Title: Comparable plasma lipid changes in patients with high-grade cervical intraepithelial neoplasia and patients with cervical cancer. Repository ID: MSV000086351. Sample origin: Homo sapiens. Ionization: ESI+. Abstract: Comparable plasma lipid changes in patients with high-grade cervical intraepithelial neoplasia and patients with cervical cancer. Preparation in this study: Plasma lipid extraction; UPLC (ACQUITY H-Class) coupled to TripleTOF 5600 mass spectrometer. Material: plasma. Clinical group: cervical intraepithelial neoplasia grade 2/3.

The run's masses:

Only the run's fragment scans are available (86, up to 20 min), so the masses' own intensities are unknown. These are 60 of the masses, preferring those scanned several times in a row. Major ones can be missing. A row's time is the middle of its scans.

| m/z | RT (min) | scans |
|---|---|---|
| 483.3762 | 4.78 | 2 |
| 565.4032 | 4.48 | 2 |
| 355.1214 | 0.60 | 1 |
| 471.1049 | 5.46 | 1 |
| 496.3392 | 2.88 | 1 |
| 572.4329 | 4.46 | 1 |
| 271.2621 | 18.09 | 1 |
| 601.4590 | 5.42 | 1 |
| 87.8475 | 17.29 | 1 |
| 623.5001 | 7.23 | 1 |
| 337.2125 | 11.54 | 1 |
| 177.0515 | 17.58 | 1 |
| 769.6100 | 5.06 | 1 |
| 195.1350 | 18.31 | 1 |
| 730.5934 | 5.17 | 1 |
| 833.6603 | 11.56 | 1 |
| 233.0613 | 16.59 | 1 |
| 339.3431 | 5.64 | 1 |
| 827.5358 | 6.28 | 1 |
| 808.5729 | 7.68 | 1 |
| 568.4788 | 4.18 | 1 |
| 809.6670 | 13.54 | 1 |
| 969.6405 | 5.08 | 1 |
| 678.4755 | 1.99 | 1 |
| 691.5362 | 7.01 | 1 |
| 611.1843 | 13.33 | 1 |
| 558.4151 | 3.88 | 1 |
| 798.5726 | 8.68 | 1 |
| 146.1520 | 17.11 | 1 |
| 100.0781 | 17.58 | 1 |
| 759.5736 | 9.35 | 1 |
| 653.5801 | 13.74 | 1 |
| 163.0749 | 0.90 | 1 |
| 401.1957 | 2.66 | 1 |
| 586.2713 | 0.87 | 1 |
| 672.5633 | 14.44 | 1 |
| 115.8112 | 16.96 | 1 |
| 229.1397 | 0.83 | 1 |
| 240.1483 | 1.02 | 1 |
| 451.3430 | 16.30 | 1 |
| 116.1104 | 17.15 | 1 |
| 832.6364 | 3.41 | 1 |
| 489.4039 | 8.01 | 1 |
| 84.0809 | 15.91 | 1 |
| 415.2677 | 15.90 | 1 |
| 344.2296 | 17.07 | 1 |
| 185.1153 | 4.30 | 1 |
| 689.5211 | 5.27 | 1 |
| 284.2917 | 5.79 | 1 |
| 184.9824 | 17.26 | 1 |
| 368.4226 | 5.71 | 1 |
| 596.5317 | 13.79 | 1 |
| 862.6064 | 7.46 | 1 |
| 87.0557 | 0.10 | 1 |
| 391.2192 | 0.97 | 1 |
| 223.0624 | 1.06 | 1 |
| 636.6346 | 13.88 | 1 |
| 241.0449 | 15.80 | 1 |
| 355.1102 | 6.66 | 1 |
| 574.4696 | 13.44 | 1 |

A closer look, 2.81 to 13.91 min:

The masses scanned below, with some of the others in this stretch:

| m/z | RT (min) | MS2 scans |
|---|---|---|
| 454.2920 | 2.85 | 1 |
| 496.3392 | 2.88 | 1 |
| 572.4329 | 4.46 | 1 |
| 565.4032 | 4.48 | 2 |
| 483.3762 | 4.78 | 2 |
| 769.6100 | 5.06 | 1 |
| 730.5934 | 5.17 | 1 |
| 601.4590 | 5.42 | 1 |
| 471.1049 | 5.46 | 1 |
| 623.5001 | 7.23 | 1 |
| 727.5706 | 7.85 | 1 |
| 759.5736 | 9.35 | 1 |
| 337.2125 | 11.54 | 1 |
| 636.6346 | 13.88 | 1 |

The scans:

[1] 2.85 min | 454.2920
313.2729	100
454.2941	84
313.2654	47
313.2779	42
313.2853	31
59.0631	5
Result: Tentatively the lipid LPE 16:0 (C21H44NO7P, [M+H]+). Another ion of the same compound would help confirm this.
Peaks: 313.2729 C19H37O3+ (loss of C2H8NO4P); 454.2941 C21H45NO7P+ (precursor)

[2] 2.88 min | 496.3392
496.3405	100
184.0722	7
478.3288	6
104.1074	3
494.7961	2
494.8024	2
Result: Ion formula probably C24H51NO7P+.

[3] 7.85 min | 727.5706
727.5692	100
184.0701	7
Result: Ion formula probably C41H80N2O6P+. This scan alone may not settle the call.

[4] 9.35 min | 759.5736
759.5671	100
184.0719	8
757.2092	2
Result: Tentatively the lipid PC 34:2 (C42H80NO8P, [M+H]+). What was isolated is the M+1 isotope of that ion.

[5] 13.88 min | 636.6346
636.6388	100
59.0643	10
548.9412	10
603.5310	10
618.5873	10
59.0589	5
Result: Reads as inorganic or metal-containing ion.

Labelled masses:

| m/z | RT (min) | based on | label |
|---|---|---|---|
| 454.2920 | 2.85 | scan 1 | tentatively LPE 16:0, C21H44NO7P [M+H]+ |
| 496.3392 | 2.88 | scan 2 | tentatively C24H51NO7P+ |
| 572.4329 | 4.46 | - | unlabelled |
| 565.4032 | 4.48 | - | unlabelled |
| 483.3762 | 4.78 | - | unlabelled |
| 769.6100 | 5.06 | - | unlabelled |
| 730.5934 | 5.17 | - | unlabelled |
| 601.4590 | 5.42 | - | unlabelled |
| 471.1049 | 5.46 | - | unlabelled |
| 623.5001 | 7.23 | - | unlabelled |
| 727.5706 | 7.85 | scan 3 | tentatively C41H80N2O6P+ |
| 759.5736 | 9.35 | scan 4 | perhaps an isotope peak of C42H81NO8P+ |
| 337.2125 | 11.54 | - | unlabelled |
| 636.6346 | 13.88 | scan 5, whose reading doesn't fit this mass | unlabelled |